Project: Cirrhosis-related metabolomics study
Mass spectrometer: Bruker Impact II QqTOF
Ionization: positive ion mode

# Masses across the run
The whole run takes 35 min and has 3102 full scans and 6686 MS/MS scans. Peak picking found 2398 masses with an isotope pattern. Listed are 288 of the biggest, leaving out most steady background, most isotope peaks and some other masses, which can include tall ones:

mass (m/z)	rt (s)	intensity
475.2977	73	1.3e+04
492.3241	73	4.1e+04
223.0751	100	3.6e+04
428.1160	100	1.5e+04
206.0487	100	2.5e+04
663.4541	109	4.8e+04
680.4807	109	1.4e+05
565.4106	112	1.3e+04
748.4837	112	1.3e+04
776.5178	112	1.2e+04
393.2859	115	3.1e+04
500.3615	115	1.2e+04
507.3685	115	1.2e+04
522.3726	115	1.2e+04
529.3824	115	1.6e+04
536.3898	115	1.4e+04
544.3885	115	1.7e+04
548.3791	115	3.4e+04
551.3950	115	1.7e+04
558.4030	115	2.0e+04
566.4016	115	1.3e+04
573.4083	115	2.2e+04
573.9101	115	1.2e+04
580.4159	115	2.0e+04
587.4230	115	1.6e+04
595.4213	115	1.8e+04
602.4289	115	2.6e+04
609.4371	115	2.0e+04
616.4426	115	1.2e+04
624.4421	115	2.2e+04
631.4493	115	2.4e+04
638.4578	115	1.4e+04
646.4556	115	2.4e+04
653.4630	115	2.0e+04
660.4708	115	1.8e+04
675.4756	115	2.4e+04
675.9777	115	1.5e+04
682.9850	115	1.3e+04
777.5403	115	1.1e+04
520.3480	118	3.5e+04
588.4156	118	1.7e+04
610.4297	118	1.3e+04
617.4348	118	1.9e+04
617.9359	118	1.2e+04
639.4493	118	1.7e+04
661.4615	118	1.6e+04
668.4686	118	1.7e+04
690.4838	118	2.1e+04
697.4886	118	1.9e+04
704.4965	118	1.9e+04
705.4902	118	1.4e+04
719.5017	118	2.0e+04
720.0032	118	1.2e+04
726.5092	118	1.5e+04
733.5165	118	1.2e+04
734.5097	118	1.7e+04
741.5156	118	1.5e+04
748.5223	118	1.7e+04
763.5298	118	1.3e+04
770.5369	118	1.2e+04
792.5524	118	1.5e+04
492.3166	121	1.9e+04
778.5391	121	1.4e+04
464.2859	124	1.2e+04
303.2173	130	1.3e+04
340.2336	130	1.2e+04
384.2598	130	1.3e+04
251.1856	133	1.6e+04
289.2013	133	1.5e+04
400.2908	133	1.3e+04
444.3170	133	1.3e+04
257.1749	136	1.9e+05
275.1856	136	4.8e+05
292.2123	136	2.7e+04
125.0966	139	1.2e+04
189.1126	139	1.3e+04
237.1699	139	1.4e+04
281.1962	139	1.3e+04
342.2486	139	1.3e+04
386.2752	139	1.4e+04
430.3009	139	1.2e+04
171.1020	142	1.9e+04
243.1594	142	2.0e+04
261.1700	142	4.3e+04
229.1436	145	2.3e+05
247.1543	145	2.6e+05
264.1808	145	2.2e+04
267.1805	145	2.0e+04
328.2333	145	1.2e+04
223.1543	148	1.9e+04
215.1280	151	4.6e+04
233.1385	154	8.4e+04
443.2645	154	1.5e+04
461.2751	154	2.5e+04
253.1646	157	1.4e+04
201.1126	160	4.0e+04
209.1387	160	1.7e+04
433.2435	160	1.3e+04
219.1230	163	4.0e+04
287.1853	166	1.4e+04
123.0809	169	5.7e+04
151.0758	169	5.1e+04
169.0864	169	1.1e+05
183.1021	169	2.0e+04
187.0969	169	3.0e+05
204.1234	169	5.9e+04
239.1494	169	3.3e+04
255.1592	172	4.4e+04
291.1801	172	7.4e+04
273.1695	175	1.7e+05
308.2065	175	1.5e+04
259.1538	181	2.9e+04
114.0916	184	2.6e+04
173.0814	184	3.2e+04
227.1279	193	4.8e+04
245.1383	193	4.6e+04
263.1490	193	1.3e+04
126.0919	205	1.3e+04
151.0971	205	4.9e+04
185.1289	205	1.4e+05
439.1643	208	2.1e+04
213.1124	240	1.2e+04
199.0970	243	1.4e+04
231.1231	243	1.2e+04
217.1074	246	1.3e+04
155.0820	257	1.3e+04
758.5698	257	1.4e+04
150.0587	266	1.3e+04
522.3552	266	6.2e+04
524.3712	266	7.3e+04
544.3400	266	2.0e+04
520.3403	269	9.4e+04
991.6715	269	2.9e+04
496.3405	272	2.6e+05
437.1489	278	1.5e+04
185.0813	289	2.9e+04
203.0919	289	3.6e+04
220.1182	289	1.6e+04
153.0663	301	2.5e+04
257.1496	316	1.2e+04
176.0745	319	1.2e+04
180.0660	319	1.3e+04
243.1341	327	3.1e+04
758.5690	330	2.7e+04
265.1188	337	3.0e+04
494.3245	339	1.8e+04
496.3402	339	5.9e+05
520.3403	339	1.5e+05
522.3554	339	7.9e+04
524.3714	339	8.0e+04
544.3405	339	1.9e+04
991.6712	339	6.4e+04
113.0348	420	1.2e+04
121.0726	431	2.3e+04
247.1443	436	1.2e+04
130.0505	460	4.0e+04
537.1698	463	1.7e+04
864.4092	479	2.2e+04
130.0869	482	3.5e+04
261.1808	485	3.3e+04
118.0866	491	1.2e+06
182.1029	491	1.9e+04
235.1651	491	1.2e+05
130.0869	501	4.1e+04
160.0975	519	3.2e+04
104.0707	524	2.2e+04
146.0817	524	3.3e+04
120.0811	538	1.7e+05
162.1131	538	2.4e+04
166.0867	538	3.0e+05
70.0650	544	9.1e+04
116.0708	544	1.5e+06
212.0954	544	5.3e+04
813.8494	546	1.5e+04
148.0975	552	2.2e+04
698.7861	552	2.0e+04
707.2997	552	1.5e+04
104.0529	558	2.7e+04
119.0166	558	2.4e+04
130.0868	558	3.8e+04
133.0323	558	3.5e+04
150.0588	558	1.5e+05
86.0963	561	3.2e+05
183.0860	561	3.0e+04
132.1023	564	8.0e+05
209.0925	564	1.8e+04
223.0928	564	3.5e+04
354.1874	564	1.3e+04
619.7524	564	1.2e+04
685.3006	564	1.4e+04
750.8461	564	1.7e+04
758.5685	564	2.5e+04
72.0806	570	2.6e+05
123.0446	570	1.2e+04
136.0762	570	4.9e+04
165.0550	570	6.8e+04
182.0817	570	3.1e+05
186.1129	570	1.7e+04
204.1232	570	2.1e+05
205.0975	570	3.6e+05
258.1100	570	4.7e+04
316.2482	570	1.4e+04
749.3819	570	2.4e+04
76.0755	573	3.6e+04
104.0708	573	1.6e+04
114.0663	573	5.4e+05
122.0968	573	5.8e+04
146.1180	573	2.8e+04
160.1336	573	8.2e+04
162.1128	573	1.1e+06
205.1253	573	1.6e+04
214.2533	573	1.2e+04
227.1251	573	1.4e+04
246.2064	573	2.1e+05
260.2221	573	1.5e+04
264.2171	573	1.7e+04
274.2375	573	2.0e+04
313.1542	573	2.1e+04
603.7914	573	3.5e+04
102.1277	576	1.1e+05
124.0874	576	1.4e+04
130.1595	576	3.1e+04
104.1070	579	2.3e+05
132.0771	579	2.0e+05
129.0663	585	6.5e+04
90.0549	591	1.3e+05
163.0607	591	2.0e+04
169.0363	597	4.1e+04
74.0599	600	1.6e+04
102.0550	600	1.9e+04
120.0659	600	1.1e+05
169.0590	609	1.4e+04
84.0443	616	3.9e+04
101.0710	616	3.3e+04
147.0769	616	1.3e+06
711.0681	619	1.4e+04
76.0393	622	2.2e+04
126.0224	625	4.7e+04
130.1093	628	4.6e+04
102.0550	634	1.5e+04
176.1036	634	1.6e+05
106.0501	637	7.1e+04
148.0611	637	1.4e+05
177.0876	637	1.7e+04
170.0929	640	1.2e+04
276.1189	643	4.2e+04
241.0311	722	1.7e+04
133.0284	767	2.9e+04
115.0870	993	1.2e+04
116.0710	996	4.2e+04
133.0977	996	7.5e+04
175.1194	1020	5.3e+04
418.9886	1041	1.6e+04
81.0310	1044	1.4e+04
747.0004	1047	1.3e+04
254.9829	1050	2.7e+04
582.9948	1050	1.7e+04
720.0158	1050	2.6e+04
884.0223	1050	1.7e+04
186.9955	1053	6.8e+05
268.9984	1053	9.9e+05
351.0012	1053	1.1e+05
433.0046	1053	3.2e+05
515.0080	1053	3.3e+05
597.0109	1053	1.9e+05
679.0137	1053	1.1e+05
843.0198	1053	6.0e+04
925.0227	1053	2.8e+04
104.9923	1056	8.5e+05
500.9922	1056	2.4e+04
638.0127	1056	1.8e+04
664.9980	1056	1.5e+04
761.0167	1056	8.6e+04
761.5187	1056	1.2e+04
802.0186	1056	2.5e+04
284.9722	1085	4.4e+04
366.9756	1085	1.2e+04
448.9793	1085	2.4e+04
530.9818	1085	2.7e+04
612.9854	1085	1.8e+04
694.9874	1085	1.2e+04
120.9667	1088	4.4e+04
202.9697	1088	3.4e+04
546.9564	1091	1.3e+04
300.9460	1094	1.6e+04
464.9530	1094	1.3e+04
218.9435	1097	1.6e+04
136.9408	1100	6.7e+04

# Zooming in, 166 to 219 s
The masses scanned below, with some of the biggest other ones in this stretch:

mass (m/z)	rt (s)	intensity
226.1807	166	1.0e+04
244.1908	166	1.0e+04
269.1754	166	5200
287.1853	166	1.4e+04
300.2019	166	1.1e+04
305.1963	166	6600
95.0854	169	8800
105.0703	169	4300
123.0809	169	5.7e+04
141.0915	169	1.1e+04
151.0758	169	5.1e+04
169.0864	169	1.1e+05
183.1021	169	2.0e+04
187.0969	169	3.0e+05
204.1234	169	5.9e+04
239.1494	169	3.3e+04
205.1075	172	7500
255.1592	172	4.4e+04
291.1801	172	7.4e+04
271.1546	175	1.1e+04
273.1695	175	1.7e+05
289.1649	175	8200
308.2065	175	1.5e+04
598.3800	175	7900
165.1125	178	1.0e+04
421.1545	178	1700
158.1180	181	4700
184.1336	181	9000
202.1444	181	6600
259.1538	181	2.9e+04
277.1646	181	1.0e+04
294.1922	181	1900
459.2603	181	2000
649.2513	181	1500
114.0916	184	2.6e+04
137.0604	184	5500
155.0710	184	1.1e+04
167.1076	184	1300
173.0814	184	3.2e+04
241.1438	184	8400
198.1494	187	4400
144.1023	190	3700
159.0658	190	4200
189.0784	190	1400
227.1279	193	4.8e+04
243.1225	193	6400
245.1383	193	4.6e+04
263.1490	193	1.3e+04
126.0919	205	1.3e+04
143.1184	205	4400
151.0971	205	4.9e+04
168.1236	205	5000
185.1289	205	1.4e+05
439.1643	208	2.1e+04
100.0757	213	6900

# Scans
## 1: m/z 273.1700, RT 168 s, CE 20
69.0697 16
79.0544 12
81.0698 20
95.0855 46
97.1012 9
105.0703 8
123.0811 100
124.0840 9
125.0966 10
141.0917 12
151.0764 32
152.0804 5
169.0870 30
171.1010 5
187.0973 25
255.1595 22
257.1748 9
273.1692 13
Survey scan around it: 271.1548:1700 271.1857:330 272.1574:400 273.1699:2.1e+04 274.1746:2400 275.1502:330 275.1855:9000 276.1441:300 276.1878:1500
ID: Tentative composition C14H25O5+.
Fragment ions: 69.0697: C5H9+; 79.0544: C6H7+; 81.0698: C6H9+; 95.0855: C7H11+; 97.1012: C7H13+; 105.0703: C8H9+; 123.0811: C8H11O+; 125.0966: C8H13O+; 141.0917: C8H13O2+; 169.0870: C9H13O3+; 171.1010: C9H15O3+; 187.0973: C9H15O4+ (C5H10O lost); 255.1595: C14H23O4+ (H2O lost); 273.1692: precursor

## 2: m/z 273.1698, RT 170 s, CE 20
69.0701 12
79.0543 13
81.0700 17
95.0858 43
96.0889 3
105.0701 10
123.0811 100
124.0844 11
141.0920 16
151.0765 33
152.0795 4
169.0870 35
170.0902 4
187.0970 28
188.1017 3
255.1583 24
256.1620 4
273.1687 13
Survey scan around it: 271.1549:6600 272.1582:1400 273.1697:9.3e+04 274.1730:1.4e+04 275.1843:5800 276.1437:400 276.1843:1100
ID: Composition C14H25O5+; not identified further.
Fragment ions: 69.0701: C5H9+; 79.0543: C6H7+; 81.0700: C6H9+; 95.0858: C7H11+; 105.0701: C8H9+; 123.0811: C8H11O+; 141.0920: C8H13O2+; 169.0870: C9H13O3+; 187.0970: C9H15O4+ (C5H10O lost); 255.1583: C14H23O4+ (H2O lost); 273.1687: precursor

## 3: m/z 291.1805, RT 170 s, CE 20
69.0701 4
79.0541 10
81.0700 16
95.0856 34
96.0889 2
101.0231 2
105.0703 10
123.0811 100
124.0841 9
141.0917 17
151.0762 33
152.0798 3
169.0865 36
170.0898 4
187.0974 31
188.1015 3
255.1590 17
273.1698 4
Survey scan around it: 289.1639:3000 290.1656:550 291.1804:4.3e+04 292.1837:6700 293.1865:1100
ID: Likely formula C14H26O6 ([M+H]+, ion C14H27O6+).
Fragment ions: 69.0701: C5H9+; 79.0541: C6H7+; 81.0700: C6H9+; 95.0856: C7H11+; 105.0703: C8H9+; 123.0811: C8H11O+; 141.0917: C8H13O2+; 151.0762: C9H11O2+; 187.0974: C9H15O4+; 255.1590: C14H23O4+ (2 H2O lost); 273.1698: C14H25O5+ (H2O lost)

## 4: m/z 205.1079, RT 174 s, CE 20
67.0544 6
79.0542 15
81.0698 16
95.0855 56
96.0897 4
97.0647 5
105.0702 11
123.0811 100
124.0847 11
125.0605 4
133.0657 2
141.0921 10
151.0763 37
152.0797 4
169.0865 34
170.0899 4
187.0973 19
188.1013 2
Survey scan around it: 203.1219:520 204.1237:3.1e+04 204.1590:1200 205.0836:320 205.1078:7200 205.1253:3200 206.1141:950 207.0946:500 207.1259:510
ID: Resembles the [M+H]+ spectrum of Hydroxysebacic acid (O=C(O)CCCCCCC(O)CC(=O)O, m/z 219.1227); the precursor differs by -CH2. Formula C9H16O5, [M+H]+. Treat the relationship as a lead only.
Fragment ions: 67.0544: C5H7+; 79.0542: C6H7+; 81.0698: C6H9+; 95.0855: C7H11+; 105.0702: C8H9+; 123.0811: C8H11O+; 133.0657: C9H9O+; 141.0921: C8H13O2+ (CH2O2 + H2O lost); 151.0763: C9H11O2+ (3 H2O lost); 169.0865: C9H13O3+ (2 H2O lost); 187.0973: C9H15O4+ (H2O lost)

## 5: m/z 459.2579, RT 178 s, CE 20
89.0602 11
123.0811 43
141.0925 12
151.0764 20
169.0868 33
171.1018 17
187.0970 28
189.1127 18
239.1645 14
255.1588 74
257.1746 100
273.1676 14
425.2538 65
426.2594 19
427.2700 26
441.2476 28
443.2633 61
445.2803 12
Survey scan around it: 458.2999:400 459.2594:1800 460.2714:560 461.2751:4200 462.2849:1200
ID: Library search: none. Tentative formulas, best first: C23H39O9+, score 0.57; C27H39O4S+, score 0.17; C21H40NaO9+, score 0.13. Assuming C23H39O9+: peaks explained: 441.2476 C23H37O8+, 273.1676 C14H25O5+, 257.1746 C14H25O4+, 255.1588 C14H23O4+, 239.1645 C14H23O3+, 189.1127 C9H17O4+, 187.0970 C9H15O4+, 171.1018 C9H15O3+, 169.0868 C9H13O3+, 151.0764 C9H11O2+, 141.0925 C8H13O2+, 123.0811 C8H11O+, 89.0602 C4H9O2+. Losses from the precursor: H2O to 441.2476.

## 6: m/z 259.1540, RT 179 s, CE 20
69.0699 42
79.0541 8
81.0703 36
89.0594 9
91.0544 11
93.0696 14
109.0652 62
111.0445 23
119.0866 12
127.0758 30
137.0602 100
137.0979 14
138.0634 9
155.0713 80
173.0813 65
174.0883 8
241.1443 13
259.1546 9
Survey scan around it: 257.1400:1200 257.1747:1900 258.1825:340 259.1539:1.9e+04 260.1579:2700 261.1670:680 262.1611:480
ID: Composition C13H23O5+; not identified further.
Fragment ions: 69.0699: C5H9+; 79.0541: C6H7+; 81.0703: C6H9+; 89.0594: C4H9O2+; 91.0544: C7H7+; 93.0696: C7H9+; 109.0652: C7H9O+; 111.0445: C6H7O2+; 119.0866: C9H11+; 127.0758: C7H11O2+; 137.0602: C8H9O2+; 137.0979: C9H13O+; 155.0713: C8H11O3+; 173.0813: C8H13O4+ (C5H10O lost); 241.1443: C13H21O4+ (H2O lost); 259.1546: precursor

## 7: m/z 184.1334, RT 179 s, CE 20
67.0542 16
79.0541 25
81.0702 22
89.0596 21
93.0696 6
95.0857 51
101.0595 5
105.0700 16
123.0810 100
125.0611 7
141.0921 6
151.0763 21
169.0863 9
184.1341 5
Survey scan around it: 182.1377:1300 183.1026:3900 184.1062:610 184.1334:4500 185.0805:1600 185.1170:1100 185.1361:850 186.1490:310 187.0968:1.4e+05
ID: Composition C10H18NO2+; not identified further.
Fragment ions: 67.0542: C5H7+; 79.0541: C6H7+; 81.0702: C6H9+; 93.0696: C7H9+ (C3H9NO2 lost); 95.0857: C7H11+ (C3H7NO2 lost); 101.0595: C5H9O2+ (C5H9N lost); 105.0700: C8H9+; 123.0810: C8H11O+ (C2H7NO lost); 125.0611: C7H9O2+ (C3H9N lost); 141.0921: C8H13O2+ (C2H5N lost); 184.1341: precursor

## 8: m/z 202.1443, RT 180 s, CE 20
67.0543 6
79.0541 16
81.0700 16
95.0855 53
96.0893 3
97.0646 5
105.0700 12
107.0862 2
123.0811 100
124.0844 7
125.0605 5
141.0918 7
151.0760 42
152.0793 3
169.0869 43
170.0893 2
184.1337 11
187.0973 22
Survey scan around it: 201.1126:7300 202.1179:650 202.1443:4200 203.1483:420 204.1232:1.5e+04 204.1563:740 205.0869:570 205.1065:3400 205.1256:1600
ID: Composition C10H20NO3+; not identified further.
Fragment ions: 67.0543: C5H7+; 79.0541: C6H7+; 81.0700: C6H9+; 95.0855: C7H11+; 97.0646: C6H9O+; 105.0700: C8H9+; 123.0811: C8H11O+; 125.0605: C7H9O2+; 141.0918: C8H13O2+ (C2H7NO lost); 184.1337: C10H18NO2+ (H2O lost)

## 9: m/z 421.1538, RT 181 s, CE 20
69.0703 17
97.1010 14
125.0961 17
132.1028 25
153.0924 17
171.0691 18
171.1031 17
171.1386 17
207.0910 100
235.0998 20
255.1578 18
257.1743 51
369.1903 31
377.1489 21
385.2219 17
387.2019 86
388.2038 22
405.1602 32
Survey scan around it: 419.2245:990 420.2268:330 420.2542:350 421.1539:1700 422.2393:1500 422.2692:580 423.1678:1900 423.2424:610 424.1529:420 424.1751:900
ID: Likely Losartan Carboxaldehyde, CCCCc1nc(Cl)c(C=O)n1Cc1ccc(-c2ccccc2-c2nn[nH]n2)cc1 (C22H21ClN6O, [M+H]+).

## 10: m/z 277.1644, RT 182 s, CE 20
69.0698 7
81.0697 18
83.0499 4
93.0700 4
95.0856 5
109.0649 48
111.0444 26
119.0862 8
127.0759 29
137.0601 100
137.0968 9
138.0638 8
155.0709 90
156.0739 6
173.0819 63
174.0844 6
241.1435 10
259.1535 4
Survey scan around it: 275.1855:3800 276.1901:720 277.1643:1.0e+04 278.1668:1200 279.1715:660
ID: Composition C13H25O6+; not identified further. This ion alone may not settle the call.
Fragment ions: 69.0698: C5H9+; 81.0697: C6H9+; 93.0700: C7H9+; 95.0856: C7H11+; 109.0649: C7H9O+; 111.0444: C6H7O2+; 119.0862: C9H11+; 127.0759: C7H11O2+; 137.0601: C8H9O2+; 137.0968: C9H13O+; 173.0819: C8H13O4+; 241.1435: C13H21O4+ (2 H2O lost)

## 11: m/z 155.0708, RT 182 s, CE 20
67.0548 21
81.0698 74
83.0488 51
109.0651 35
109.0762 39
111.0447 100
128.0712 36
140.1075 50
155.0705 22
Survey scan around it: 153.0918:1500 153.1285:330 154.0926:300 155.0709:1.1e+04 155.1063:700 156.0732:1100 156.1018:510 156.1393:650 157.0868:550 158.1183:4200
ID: Appears at about the same time as scan 6, which has this ion among its fragments, so it may be a piece broken off in the ion source. Going by this scan only: Composition C8H11O3+; not identified further.
Fragment ions: 67.0548: C5H7+ (C3H4O3 lost); 81.0698: C6H9+ (C2H2O3 lost); 83.0488: C5H7O+ (C3H4O2 lost); 109.0651: C7H9O+ (CH2O2 lost); 111.0447: C6H7O2+ (C2H4O lost); 155.0705: precursor

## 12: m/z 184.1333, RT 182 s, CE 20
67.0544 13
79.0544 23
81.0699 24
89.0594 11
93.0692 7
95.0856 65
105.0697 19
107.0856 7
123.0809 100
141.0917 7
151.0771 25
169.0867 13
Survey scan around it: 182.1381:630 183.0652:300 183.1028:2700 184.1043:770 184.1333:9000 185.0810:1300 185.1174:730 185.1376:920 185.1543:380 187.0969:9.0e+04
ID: Comes out with scan 8, whose fragments include this mass, so it may be a piece formed before the scan. Without that clue: Composition C10H18NO2+; not identified further.
Fragment ions: 67.0544: C5H7+; 79.0544: C6H7+; 81.0699: C6H9+; 93.0692: C7H9+ (C3H9NO2 lost); 95.0856: C7H11+ (C3H7NO2 lost); 105.0697: C8H9+; 107.0856: C8H11+ (C2H7NO2 lost); 123.0809: C8H11O+ (C2H7NO lost); 141.0917: C8H13O2+ (C2H5N lost)

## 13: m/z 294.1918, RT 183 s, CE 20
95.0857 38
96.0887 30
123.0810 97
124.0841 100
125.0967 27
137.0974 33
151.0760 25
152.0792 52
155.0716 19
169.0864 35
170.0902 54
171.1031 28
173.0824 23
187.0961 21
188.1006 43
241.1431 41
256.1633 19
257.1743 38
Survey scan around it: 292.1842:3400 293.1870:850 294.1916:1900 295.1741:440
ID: Comes out with scan 10, and the two masses fit one molecule, C13H24O6, as [M+H]+ there and [M+NH4]+ here. Going by this scan only: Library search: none. Formula: undetermined.

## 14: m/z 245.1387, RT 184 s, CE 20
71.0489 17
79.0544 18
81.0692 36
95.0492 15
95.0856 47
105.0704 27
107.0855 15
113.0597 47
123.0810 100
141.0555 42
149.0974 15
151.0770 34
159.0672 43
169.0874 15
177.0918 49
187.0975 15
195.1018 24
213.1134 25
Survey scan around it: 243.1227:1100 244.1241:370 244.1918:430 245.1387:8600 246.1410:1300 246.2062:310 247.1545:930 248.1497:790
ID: Composition C12H21O5+; not identified further.
Fragment ions: 71.0489: C4H7O+; 79.0544: C6H7+; 81.0692: C6H9+; 95.0492: C6H7O+; 95.0856: C7H11+; 105.0704: C8H9+; 107.0855: C8H11+; 113.0597: C6H9O2+; 123.0810: C8H11O+; 141.0555: C7H9O3+; 149.0974: C10H13O+; 151.0770: C9H11O2+; 159.0672: C7H11O4+ (C5H10O lost); 169.0874: C9H13O3+ (C3H8O2 lost); 177.0918: C11H13O2+; 187.0975: C9H15O4+ (C3H6O lost); 195.1018: C11H15O3+; 213.1134: C11H17O4+ (CH4O lost)

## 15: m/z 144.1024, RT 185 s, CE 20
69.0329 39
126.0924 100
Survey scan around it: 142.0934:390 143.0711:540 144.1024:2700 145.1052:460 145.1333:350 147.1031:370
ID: Composition C7H14NO2+; not identified further.
Fragment ions: 69.0329: C4H5O+ (C3H9NO lost); 126.0924: C7H12NO+ (H2O lost)

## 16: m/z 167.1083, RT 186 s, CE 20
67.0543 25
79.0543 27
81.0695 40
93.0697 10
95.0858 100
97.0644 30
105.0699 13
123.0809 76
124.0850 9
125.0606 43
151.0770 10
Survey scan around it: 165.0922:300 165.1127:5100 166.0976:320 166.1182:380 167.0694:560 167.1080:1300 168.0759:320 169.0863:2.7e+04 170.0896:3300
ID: Likely formula C10H14O2 ([M+H]+, ion C10H15O2+).
Possible structures for C10H14O2 [M+H]+ (probability): Camphorquinone, CC12CCC(C(=O)C1=O)C2(C)C 0.47; something else 0.53
Fragment ions: 67.0543: C5H7+; 79.0543: C6H7+ (C4H8O2 lost); 81.0695: C6H9+ (C4H6O2 lost); 93.0697: C7H9+ (C3H6O2 lost); 95.0858: C7H11+ (C3H4O2 lost); 97.0644: C6H9O+ (C4H6O lost); 105.0699: C8H9+ (C2H6O2 lost); 123.0809: C8H11O+ (C2H4O lost); 125.0606: C7H9O2+ (C3H6 lost); 151.0770: C9H11O2+ (CH4 lost)

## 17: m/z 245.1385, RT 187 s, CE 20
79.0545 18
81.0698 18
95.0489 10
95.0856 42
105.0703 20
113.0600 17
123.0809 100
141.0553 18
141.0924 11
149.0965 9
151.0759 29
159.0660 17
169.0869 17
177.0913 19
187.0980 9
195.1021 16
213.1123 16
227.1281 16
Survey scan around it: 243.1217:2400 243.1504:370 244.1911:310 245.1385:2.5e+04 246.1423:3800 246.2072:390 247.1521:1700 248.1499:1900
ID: Composition C12H21O5+; not identified further.
Fragment ions: 79.0545: C6H7+; 81.0698: C6H9+; 95.0489: C6H7O+; 95.0856: C7H11+; 105.0703: C8H9+; 113.0600: C6H9O2+; 123.0809: C8H11O+; 141.0553: C7H9O3+; 141.0924: C8H13O2+; 149.0965: C10H13O+; 151.0759: C9H11O2+; 159.0660: C7H11O4+ (C5H10O lost); 169.0869: C9H13O3+ (C3H8O2 lost); 177.0913: C11H13O2+; 187.0980: C9H15O4+ (C3H6O lost); 195.1021: C11H15O3+; 213.1123: C11H17O4+ (CH4O lost); 227.1281: C12H19O4+ (H2O lost)

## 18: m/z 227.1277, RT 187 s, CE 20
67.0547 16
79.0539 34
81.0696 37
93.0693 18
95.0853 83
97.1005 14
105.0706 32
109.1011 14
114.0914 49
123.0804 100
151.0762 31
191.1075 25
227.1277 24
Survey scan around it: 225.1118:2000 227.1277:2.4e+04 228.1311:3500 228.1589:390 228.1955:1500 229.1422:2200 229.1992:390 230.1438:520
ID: Elutes with scan 17, whose fragments include this mass, so it may be a piece broken off in the ion source. From this scan alone: Likely formula C12H18O4 ([M+H]+, ion C12H19O4+).
Fragment ions: 67.0547: C5H7+; 79.0539: C6H7+; 81.0696: C6H9+; 93.0693: C7H9+; 95.0853: C7H11+; 97.1005: C7H13+; 105.0706: C8H9+; 109.1011: C8H13+; 123.0804: C8H11O+; 151.0762: C9H11O2+ (C3H8O2 lost); 191.1075: C12H15O2+ (2 H2O lost); 227.1277: precursor

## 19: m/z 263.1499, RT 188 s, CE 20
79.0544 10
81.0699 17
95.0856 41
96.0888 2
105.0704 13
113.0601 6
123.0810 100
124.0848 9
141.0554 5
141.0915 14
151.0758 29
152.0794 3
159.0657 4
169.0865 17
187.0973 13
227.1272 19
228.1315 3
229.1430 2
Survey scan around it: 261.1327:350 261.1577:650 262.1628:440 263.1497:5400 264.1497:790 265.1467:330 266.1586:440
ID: Likely formula C12H22O6 ([M+H]+, ion C12H23O6+).
Fragment ions: 79.0544: C6H7+; 81.0699: C6H9+; 95.0856: C7H11+; 105.0704: C8H9+; 113.0601: C6H9O2+; 123.0810: C8H11O+; 141.0554: C7H9O3+; 141.0915: C8H13O2+; 151.0758: C9H11O2+; 169.0865: C9H13O3+; 187.0973: C9H15O4+ (C3H8O2 lost); 227.1272: C12H19O4+ (2 H2O lost)

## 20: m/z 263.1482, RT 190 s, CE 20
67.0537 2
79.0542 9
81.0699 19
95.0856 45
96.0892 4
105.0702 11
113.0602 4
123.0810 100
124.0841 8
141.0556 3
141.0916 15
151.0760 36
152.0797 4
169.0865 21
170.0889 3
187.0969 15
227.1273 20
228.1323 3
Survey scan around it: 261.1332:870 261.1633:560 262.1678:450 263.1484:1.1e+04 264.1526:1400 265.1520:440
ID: Likely formula C12H22O6 ([M+H]+, ion C12H23O6+).
Fragment ions: 79.0542: C6H7+; 81.0699: C6H9+; 95.0856: C7H11+; 105.0702: C8H9+; 113.0602: C6H9O2+; 123.0810: C8H11O+; 141.0916: C8H13O2+; 151.0760: C9H11O2+; 169.0865: C9H13O3+; 187.0969: C9H15O4+ (C3H8O2 lost); 227.1273: C12H19O4+ (2 H2O lost)

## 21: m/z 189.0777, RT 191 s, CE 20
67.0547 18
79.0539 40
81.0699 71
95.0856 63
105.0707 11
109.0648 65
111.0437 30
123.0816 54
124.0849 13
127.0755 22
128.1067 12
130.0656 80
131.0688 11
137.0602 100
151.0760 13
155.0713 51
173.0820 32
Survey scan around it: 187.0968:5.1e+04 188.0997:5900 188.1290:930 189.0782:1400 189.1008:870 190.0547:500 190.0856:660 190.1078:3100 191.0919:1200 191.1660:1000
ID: Tentative composition C8H13O5+. This ion alone may not settle the call.

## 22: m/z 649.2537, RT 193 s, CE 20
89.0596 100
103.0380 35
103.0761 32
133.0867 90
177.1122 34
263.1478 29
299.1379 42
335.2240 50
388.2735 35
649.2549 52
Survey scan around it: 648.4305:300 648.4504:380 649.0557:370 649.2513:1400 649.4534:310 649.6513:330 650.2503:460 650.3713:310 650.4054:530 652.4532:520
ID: Tentative composition C36H38N2NaO8+. This spectrum alone may not be enough to confirm it.
Fragment ions: 103.0380: C4H7O3+; 103.0761: C5H11O2+; 263.1478: C12H23O6+; 335.2240: C20H31O4+; 649.2549: precursor

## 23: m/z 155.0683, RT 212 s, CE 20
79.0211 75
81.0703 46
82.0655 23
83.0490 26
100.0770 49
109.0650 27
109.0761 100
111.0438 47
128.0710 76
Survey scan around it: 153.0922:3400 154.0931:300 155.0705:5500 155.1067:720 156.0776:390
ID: This mass peaks at the same time as that of scan 6, which has this ion among its fragments, so it may be a piece broken off in the ion source. From this scan alone: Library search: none. Formula: undetermined. Fragments with one fitting formula: 82.0655 C5H8N+.

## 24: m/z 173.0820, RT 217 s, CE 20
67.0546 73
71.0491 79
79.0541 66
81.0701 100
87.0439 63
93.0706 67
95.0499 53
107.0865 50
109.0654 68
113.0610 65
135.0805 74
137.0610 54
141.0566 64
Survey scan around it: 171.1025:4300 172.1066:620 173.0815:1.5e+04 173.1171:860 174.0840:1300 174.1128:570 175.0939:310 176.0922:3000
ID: This mass peaks at the same time as that of scan 6, which has this ion among its fragments, so it may be a piece formed before the scan. Going by this scan only: Tentative composition C8H13O4+.
Fragment ions: 67.0546: C5H7+; 71.0491: C4H7O+; 79.0541: C6H7+ (C2H6O4 lost); 81.0701: C6H9+ (C2H4O4 lost); 87.0439: C4H7O2+ (C4H6O2 lost); 93.0706: C7H9+ (CH4O4 lost); 95.0499: C6H7O+ (C2H6O3 lost); 109.0654: C7H9O+ (CH2O2 + H2O lost); 113.0610: C6H9O2+ (C2H4O2 lost); 137.0610: C8H9O2+ (2 H2O lost); 141.0566: C7H9O3+ (CH4O lost)

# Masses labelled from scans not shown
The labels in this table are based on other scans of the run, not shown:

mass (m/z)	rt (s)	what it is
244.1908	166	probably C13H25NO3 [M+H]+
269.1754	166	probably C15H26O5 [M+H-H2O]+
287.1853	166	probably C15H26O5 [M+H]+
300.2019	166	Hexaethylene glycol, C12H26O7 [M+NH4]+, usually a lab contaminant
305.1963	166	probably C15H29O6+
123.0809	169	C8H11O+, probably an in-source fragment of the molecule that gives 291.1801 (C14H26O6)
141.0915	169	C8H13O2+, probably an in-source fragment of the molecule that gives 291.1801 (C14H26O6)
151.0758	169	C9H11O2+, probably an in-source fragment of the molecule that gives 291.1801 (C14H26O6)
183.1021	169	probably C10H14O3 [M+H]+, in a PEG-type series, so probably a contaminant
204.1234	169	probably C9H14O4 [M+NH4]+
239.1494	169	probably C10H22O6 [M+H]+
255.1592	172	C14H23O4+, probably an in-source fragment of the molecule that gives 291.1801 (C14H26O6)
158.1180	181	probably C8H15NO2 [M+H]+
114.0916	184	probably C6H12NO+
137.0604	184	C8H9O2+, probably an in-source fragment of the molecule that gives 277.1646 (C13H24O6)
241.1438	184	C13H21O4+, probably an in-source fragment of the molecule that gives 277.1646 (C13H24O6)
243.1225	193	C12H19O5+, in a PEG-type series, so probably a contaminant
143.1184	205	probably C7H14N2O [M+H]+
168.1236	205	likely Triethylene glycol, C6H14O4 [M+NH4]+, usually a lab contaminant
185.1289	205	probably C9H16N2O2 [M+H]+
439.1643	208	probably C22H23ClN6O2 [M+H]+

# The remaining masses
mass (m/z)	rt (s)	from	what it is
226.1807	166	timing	probably [M+H-H2O]+ of the molecule that gives 244.1908 (C13H25NO3)
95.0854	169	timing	probably an in-source fragment of the molecule that gives 291.1801 (C14H26O6)
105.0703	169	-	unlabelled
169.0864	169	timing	probably [M+H-2H2O]+ of the molecule that gives 205.1075 (C9H16O5)
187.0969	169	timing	probably [M+H-H2O]+ of the molecule that gives 205.1075 (C9H16O5)
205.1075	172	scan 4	probably C9H16O5 [M+H]+
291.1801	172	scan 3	probably C14H26O6 [M+H]+
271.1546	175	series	likely a PEG-type polymer or detergent, in a series 44.026 Da apart in neutral mass
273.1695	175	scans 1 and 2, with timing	probably [M+H-H2O]+ of the molecule that gives 291.1801 (C14H26O6)
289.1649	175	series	likely a PEG-type polymer or detergent, in a series 44.026 Da apart in neutral mass
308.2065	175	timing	probably [M+NH4]+ of the molecule that gives 291.1801 (C14H26O6)
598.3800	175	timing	probably [2M+NH4]+ of the molecule that gives 291.1801 (C14H26O6)
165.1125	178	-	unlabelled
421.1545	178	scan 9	likely Losartan Carboxaldehyde, C22H21ClN6O [M+H]+
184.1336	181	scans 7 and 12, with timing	C10H18NO2+, probably an in-source fragment of the molecule that gives 202.1444 (C10H20NO3+)
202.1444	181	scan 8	C10H20NO3+
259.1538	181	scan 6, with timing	probably [M+H-H2O]+ of the molecule that gives 277.1646 (C13H24O6)
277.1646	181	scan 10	probably C13H25O6+, which with 294.1922, 259.1538, 137.0604 and 241.1438 fits [M+H]+ of C13H24O6
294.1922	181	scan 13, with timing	probably [M+NH4]+ of the molecule that gives 277.1646 (C13H24O6)
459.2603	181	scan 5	unlabelled
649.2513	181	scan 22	tentatively C36H38N2NaO8+
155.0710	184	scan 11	C8H11O3+, in a PEG-type series, so probably a contaminant
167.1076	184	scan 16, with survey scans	probably an isotope peak of 165.1125, and not the ion that its scan alone suggests
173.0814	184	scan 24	tentatively C8H13O4+
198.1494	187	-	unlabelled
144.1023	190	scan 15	C7H14NO2+
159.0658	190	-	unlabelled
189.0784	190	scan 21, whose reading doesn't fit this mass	unlabelled
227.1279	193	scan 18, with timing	probably [M+H-2H2O]+ of the molecule that gives 263.1490 (C12H22O6)
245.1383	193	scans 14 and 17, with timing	probably [M+H-H2O]+ of the molecule that gives 263.1490 (C12H22O6)
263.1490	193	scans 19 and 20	probably C12H22O6 [M+H]+
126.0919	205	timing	probably [M+H-NH3]+ of the molecule that gives 143.1184 (C7H14N2O)
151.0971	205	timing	probably [M+H]+ of the molecule that gives 168.1236 (likely Triethylene glycol), usually a lab contaminant
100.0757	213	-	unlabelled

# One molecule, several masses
- At 166 s, 2 masses probably come from one molecule, C13H25NO3: 244.1908 [M+H]+ and 226.1807 [M+H-H2O]+.
- At 172 s, 9 masses probably come from one molecule, C14H26O6: 291.1801 [M+H]+, 308.2065 [M+NH4]+, 273.1695 [M+H-H2O]+, 598.3800 [2M+NH4]+, 95.0854 fragment, 123.0809 fragment, 141.0915 fragment, 151.0758 fragment and 255.1592 fragment.
- At 172 s, 3 masses probably come from one molecule, C9H16O5: 205.1075 [M+H]+, 187.0969 [M+H-H2O]+ and 169.0864 [M+H-2H2O]+.
- At 181 s, 5 masses probably come from one molecule, C13H24O6: 277.1646 [M+H]+, 294.1922 [M+NH4]+, 259.1538 [M+H-H2O]+, 137.0604 fragment and 241.1438 fragment.
- At 193 s, 3 masses probably come from one molecule, C12H22O6: 263.1490 [M+H]+, 245.1383 [M+H-H2O]+ and 227.1279 [M+H-2H2O]+.
- At 205 s, 2 masses probably come from one molecule, likely Triethylene glycol (C6H14O4), usually a lab contaminant: 168.1236 [M+NH4]+ and 151.0971 [M+H]+.
- At 205 s, 2 masses probably come from one molecule, C7H14N2O: 143.1184 [M+H]+ and 126.0919 [M+H-NH3]+.